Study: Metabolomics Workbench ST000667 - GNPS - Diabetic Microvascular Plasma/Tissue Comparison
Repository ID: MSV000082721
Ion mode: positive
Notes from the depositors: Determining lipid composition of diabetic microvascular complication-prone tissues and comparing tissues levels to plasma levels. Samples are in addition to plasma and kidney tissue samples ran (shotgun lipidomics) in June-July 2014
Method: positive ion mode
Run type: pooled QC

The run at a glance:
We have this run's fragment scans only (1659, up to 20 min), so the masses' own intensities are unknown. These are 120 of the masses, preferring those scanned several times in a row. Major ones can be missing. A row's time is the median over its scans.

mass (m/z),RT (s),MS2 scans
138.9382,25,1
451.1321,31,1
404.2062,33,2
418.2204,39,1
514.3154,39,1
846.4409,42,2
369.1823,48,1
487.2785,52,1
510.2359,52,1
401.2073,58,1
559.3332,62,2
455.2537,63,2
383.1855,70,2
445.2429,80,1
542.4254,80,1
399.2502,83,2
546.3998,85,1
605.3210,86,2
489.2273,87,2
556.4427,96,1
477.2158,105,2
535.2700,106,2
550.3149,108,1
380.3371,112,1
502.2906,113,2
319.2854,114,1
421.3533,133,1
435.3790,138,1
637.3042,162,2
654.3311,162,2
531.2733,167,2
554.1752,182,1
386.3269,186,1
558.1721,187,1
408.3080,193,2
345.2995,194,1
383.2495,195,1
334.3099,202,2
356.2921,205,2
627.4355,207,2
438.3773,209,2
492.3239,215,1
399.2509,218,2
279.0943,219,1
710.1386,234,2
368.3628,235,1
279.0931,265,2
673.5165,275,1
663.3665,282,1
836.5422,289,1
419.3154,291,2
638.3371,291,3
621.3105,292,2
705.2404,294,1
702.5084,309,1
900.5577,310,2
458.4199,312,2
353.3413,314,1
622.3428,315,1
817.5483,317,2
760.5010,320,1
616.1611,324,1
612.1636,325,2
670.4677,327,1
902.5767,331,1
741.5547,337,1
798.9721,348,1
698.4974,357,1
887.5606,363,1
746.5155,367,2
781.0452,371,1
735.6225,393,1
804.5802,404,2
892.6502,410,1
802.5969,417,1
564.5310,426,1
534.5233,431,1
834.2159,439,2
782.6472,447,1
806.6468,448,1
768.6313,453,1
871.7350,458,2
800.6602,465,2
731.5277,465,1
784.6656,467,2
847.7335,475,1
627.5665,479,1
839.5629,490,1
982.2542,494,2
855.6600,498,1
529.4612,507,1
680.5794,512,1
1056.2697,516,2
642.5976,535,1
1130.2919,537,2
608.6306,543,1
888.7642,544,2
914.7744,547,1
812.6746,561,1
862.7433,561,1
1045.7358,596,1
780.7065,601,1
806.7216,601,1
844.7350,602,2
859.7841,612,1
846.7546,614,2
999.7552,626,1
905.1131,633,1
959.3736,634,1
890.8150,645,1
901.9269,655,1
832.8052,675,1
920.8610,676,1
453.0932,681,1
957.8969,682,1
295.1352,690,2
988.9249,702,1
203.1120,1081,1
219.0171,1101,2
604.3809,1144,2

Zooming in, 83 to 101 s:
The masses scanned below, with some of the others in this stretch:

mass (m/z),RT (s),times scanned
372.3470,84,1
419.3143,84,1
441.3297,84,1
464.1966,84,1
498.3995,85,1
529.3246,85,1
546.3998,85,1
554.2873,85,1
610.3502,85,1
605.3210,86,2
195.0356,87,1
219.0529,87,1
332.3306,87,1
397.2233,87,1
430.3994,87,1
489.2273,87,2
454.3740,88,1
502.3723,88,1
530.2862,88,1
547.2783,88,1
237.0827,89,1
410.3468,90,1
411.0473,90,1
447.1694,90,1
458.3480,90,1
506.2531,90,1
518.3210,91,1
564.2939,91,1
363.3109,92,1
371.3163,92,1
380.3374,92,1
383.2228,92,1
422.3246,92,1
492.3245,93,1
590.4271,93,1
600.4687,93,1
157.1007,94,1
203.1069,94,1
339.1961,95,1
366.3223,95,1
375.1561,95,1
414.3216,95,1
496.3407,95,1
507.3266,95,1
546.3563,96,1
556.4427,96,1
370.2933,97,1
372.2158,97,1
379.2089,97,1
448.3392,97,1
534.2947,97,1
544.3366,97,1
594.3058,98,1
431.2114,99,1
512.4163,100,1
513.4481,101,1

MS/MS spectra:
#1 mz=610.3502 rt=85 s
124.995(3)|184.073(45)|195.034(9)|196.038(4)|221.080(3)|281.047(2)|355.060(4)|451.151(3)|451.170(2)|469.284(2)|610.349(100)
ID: Level 3: PC 24:6 | C32H52NO8P | [M+H]+.
Peaks: 610.349 = C32H53NO8P+ (precursor); 355.060 = C15H16O8P+; 184.073 = C5H15NO4P+

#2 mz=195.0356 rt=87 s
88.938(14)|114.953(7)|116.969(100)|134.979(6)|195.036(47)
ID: Reads as inorganic or metal-containing ion.

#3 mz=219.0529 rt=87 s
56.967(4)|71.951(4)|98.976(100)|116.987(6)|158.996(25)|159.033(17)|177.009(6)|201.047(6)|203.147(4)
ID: Reads as metal adduct ion.

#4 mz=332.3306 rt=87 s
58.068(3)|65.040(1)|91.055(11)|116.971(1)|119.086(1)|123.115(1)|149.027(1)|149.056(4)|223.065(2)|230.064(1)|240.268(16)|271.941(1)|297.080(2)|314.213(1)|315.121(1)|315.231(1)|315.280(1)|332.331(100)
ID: Likely Benzyl-dimethyl-tetradecylammonium, CCCCCCCCCCCCCC[N+](C)(C)Cc1ccccc1 or a close isomer (C23H42N, [M]+). Class: Benzene and substituted derivatives.
Peaks: 332.331 = C23H42N+ (precursor); 240.268 = C16H34N+; 119.086 = C9H11+; 91.055 = C7H7+

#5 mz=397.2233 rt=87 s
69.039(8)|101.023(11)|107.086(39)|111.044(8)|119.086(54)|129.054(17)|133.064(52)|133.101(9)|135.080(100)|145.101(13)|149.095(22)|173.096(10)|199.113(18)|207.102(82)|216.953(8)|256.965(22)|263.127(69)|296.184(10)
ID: Low-mass fragments fit 145.101 C11H13+, 133.101 C10H13+, 119.086 C9H11+, 107.086 C8H11+, 101.023 C4H5O3+. Candidate ion formulas, none certain: C22H29N4O3+ 0.21; C21H33O7+ 0.10. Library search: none.

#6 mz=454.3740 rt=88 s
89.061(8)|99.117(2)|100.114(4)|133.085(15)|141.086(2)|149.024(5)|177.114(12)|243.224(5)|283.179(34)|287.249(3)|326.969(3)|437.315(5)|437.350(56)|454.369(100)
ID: Losses from the precursor: NH3 to 437.350. Low-mass fragments fit 89.061 C4H9O2+. No formula scored well. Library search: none.

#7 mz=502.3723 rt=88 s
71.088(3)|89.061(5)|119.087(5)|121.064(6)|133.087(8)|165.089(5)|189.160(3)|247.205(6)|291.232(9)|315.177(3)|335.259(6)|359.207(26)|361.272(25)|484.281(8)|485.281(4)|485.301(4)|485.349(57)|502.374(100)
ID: Tentatively CCCCCCCCCc1ccc(OCCOCCOCCOCCOCCOCCO)cc1 or a related isomer (C27H48O7, [M+NH4]+).
Peaks: 502.374 = C27H52NO7+ (precursor); 485.349 = C27H49O7+; 359.207 = C18H31O7+; 247.205 = C17H27O+; 121.064 = C8H9O+
Structure candidates for C27H48O7 [M+NH4]+, most likely first: CCCCCCCCCc1ccc(OCCOCCOCCOCCOCCOCCO)cc1, p=0.37; CCCCCCC(C)(C)c1ccc(OCCOCCOCCOCCOCCOCCO)cc1, p=0.05; CCC(C)CCC(CC)c1ccc(OCCOCCOCCOCCOCCOCCO)cc1, p=0.04; CCCCCC(C)(CC)c1ccc(OCCOCCOCCOCCOCCOCCO)cc1, p=0.03; not listed, p=0.51

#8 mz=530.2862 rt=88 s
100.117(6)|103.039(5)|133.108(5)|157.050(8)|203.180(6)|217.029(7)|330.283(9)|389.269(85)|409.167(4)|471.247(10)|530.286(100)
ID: The ion is C26H45NO8P+. Class: Glycerophospholipids.
Peaks: 530.286 = C26H45NO8P+ (precursor); 389.269 = C24H37O4+; 203.180 = C15H23+; 157.050 = C7H9O4+; 103.039 = C4H7O3+

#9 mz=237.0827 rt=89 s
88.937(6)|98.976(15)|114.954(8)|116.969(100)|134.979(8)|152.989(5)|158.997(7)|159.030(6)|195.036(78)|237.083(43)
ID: Reads as inorganic or metal-containing ion.

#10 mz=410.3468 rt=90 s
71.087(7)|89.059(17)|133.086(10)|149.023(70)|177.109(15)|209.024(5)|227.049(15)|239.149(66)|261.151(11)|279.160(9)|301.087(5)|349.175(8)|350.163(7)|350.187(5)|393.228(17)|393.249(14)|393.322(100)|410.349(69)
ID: Losses from the precursor: NH3 to 393.322. Low-mass fragments fit 89.059 C4H9O2+. Commonly read as 89.059 (polyethylene glycol unit), though other structures fit. No formula scored well. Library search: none.

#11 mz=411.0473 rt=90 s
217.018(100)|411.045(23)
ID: Candidate ion formulas, none certain: C16H15N2O9S+ 0.19. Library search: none.

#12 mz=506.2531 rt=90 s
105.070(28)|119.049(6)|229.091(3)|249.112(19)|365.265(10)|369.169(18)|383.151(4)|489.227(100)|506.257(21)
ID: Ion formula probably C30H36NO6+.
Peaks: 506.257 = C30H36NO6+ (precursor); 489.227 = C30H33O6+; 383.151 = C22H23O6+; 369.169 = C22H25O5+; 249.112 = C14H17O4+; 119.049 = C8H7O+; 105.070 = C8H9+

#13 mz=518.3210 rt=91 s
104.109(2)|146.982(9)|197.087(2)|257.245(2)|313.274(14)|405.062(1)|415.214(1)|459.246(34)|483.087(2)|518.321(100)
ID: The ion is C24H50NNaO7P+. A better scan would help confirm this.

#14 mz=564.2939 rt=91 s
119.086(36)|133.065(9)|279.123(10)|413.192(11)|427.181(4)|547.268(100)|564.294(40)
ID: Ion formula probably C33H42NO7+.
Peaks: 564.294 = C33H42NO7+ (precursor); 547.268 = C33H39O7+; 279.123 = C15H19O5+; 133.065 = C9H9O+; 119.086 = C9H11+

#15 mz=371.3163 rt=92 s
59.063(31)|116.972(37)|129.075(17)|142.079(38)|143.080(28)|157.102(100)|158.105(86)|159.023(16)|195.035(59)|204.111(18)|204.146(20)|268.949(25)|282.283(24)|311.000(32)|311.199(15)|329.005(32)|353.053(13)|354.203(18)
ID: Low-mass fragments fit 157.102 C12H13+. No formula scored well. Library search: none.

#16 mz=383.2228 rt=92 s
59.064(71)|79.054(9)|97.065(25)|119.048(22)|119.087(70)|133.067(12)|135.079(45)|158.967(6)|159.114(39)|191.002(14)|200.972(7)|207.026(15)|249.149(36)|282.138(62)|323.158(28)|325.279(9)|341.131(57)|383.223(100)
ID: Low-mass fragments fit 119.087 C9H11+, 79.054 C6H7+. No formula scored well. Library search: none.

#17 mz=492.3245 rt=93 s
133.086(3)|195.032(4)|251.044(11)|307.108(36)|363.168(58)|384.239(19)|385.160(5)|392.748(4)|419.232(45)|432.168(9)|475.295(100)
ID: Ion formula probably C28H47NO4P+. The call may need more than this one scan.
Peaks: 475.295 = C28H44O4P+; 307.108 = C16H20O4P+
Structure candidates for C28H43O4P [M+NH4]+, most likely first: bis(2,4-ditert-butylphenyl) hydrogen phosphate, CC(C)(C)c1ccc(OP(=O)(O)Oc2ccc(C(C)(C)C)cc2C(C)(C)C)c(C(C)(C)C)c1, p=0.19; bis(2,6-ditert-butylphenyl) hydrogen phosphate, CC(C)(C)c1cccc(C(C)(C)C)c1OP(=O)(O)Oc1c(C(C)(C)C)cccc1C(C)(C)C, p=0.05; not listed, p=0.76

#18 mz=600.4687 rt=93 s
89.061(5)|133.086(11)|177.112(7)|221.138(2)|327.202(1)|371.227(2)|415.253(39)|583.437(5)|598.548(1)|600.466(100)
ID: Likely Polidocanol, CCCCCCCCCCCCOCCOCCOCCOCCOCCOCCOCCOCCOCCO or a close isomer (C30H62O10, [M+NH4]+). Class: Organooxygen compounds.
Peaks: 600.466 = C30H66NO10+ (precursor); 415.253 = C18H39O10+; 371.227 = C16H35O9+; 221.138 = C10H21O5+; 177.112 = C8H17O4+; 133.086 = C6H13O3+; 89.061 = C4H9O2+

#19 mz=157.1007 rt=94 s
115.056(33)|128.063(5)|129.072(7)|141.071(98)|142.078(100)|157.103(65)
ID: The ion is C12H13+.
Peaks: 157.103 = C12H13+ (precursor); 142.078 = C11H10+•; 141.071 = C11H9+

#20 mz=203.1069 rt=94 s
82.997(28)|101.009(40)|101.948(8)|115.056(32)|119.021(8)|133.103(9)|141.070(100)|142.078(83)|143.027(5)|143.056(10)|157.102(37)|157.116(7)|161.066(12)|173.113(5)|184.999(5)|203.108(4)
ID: Ion formula probably C13H15O2+. The call may need more than this one scan.
Peaks: 203.108 = C13H15O2+ (precursor); 157.102 = C12H13+; 142.078 = C11H10+•; 141.070 = C11H9+

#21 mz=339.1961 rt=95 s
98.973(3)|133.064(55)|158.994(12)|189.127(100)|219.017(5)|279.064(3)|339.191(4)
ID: Candidate ion formulas, none certain: C22H27O3+ 0.50. Under C22H27O3+: assigned product ions: 189.127 C13H17O+, 133.064 C9H9O+. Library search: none.

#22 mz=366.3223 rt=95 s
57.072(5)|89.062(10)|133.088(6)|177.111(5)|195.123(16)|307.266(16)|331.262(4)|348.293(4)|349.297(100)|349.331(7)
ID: Losses from the precursor: NH3 to 349.297. No formula scored well. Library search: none.

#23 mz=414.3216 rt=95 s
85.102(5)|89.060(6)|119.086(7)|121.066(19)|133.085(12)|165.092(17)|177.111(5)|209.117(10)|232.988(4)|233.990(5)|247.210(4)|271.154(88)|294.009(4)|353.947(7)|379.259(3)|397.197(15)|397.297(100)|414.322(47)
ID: C23H44NO5+; most likely C23H40O5 as [M+NH4]+. No structure assigned.
Peaks: 414.322 = C23H44NO5+ (precursor); 397.297 = C23H41O5+; 271.154 = C14H23O5+; 209.117 = C12H17O3+; 165.092 = C10H13O2+; 119.086 = C9H11+; 85.102 = C6H13+

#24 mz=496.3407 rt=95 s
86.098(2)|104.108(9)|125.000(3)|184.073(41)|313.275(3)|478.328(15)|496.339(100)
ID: [M+H]+ of LPC 16:0, C24H50NO7P (rule-based lipid annotation). The spectrum gives chain length, not branching or attachment site.
Peaks: 496.339 = C24H51NO7P+ (precursor); 478.328 = C24H49NO6P+; 313.275 = C19H37O3+; 184.073 = C5H15NO4P+; 125.000 = C2H6O4P+; 104.108 = C5H14NO+; 86.098 = C5H12N+

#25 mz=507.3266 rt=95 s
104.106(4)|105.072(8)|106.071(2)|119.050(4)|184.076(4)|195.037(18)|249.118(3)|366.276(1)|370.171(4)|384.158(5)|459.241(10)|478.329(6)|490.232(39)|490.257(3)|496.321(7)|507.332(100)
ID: Ion formula probably C27H48NaO7+. This ion alone may not settle the call.

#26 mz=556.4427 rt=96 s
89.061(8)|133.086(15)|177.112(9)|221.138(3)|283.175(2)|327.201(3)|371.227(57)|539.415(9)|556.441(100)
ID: Likely Octaethylene glycol monododecyl ether, CCCCCCCCCCCCOCCOCCOCCOCCOCCOCCOCCOCCO or a close isomer (C28H58O9, [M+NH4]+). Class: Organooxygen compounds.
Peaks: 556.441 = C28H62NO9+ (precursor); 539.415 = C28H59O9+; 371.227 = C16H35O9+; 327.201 = C14H31O8+; 221.138 = C10H21O5+; 177.112 = C8H17O4+; 133.086 = C6H13O3+; 89.061 = C4H9O2+

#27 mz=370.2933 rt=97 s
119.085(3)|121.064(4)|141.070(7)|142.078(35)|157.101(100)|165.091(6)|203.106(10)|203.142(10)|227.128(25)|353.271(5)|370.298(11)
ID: Ion formula probably C21H40NO4+.
Peaks: 370.298 = C21H40NO4+ (precursor); 353.271 = C21H37O4+; 227.128 = C12H19O4+; 203.142 = C14H19O+; 203.106 = C13H15O2+; 165.091 = C10H13O2+; 157.101 = C12H13+; 142.078 = C11H10+•; 141.070 = C11H9+; 121.064 = C8H9O+
Structure candidates for C21H36O4 [M+NH4]+, most likely first: 2-[2-[2-(4-nonylphenoxy)ethoxy]ethoxy]ethanol, CCCCCCCCCc1ccc(OCCOCCOCCO)cc1, p=0.21; CCCCCCC(C)(C)c1ccc(OCCOCCOCCO)cc1, p=0.04; not listed, p=0.75

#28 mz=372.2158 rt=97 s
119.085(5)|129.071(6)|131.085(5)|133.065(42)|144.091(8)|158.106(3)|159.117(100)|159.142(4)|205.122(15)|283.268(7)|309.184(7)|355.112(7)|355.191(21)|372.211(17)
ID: C22H30NO4+; most likely C22H26O4 as [M+NH4]+. No structure assigned.
Peaks: 355.191 = C22H27O4+; 309.184 = C21H25O2+; 205.122 = C13H17O2+; 159.117 = C12H15+; 133.065 = C9H9O+; 131.085 = C10H11+; 129.071 = C10H9+; 119.085 = C9H11+

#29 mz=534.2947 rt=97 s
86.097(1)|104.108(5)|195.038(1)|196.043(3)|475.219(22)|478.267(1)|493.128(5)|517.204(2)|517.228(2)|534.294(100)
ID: Comes out with scan 24, and the two masses fit one molecule, C24H50NO7P, as [M+H]+ there and [M+K]+ here. The ion is then C24H50KNO7P+.

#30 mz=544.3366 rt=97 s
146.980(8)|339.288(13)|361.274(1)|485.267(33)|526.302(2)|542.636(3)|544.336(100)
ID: C26H52NNaO7P+; most likely C26H52NO7P as [M+Na]+. No structure assigned. Class: Glycerophospholipids.
Peaks: 544.336 = C26H52NNaO7P+ (precursor); 485.267 = C23H43NaO7P+

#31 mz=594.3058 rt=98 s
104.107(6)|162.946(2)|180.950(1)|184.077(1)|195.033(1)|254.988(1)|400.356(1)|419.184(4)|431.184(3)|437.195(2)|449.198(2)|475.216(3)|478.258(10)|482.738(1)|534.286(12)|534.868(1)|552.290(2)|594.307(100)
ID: Losses from the precursor: C2H4O2 to 534.286. Low-mass fragments fit 104.107 C5H14NO+. Commonly read as 104.107 (choline), though other structures fit. No formula scored well. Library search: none.

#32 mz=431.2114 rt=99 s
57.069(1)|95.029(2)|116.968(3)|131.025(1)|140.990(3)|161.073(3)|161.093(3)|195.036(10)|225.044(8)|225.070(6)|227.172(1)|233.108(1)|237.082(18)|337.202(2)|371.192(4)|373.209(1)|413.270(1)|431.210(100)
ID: Losses from the precursor: C2H4O2 to 371.192. Low-mass fragments fit 57.069 C4H9+. No formula scored well. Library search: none.

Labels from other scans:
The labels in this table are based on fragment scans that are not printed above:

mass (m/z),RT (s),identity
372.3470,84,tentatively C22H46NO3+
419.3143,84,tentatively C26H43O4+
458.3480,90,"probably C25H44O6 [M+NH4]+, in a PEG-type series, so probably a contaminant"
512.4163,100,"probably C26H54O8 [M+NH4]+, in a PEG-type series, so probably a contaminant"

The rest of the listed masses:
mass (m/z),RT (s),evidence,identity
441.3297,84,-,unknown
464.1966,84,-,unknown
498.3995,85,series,"probably an ethoxylated polymer, in a series 44.026 Da apart in neutral mass"
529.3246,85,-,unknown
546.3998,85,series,"probably an ethoxylated polymer, in a series 44.026 Da apart in neutral mass"
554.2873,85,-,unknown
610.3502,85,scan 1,"PC 24:6, C32H52NO8P [M+H]+"
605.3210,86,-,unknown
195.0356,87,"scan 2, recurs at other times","probably an inorganic or metal-containing ion (perhaps background, or a peak's tail)"
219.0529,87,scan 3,probably a metal adduct ion
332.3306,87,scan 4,"likely Benzyl-dimethyl-tetradecylammonium or an isomer, C23H42N [M]+, usually a lab contaminant"
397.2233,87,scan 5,unknown
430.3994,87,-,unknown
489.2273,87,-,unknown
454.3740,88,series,"probably an ethoxylated polymer, in a series 44.026 Da apart in neutral mass"
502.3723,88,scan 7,"tentatively CCCCCCCCCc1ccc(OCCOCCOCCOCCOCCOCCO)cc1 or an isomer, C27H48O7 [M+NH4]+, usually a lab contaminant"
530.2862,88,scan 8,C26H45NO8P+
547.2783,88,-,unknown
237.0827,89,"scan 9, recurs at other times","probably an inorganic or metal-containing ion (perhaps background, or a peak's tail)"
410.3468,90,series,"probably an ethoxylated polymer, in a series 44.026 Da apart in neutral mass"
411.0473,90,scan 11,unknown
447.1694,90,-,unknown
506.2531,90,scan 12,tentatively C30H36NO6+
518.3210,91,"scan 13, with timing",probably [M+Na]+ of the molecule that gives 496.3407 (LPC 16:0)
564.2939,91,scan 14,tentatively C33H42NO7+
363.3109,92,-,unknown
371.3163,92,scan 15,unknown
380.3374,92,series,"probably an ethoxylated polymer, in a series 44.026 Da apart in neutral mass"
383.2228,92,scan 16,unknown
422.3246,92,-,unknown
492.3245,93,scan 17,tentatively C28H47NO4P+
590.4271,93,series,"probably an ethoxylated polymer, in a series 44.026 Da apart in neutral mass"
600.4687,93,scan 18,"likely Polidocanol or an isomer, C30H62O10 [M+NH4]+, usually a lab contaminant"
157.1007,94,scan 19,C12H13+
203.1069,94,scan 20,tentatively C13H15O2+
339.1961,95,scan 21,unknown
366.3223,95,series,"probably an ethoxylated polymer, in a series 44.026 Da apart in neutral mass"
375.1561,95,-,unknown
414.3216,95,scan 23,"probably C23H40O5 [M+NH4]+, in a PEG-type series, so probably a contaminant"
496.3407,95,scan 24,"LPC 16:0, C24H50NO7P [M+H]+"
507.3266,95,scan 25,tentatively C27H48NaO7+
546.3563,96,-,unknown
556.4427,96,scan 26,"likely Octaethylene glycol monododecyl ether or an isomer, C28H58O9 [M+NH4]+, usually a lab contaminant"
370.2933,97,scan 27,"tentatively C21H40NO4+, in a PEG-type series, so probably a contaminant"
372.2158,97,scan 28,probably C22H26O4 [M+NH4]+
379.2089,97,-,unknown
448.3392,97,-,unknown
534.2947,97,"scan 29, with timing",probably [M+K]+ of the molecule that gives 496.3407 (LPC 16:0)
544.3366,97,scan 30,probably C26H52NO7P [M+Na]+
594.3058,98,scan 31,unknown
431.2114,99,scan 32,unknown
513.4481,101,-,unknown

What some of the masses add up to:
- At 95 s, 3 masses probably come from one molecule, LPC 16:0 (C24H50NO7P): 496.3407 [M+H]+, 518.3210 [M+Na]+ and 534.2947 [M+K]+.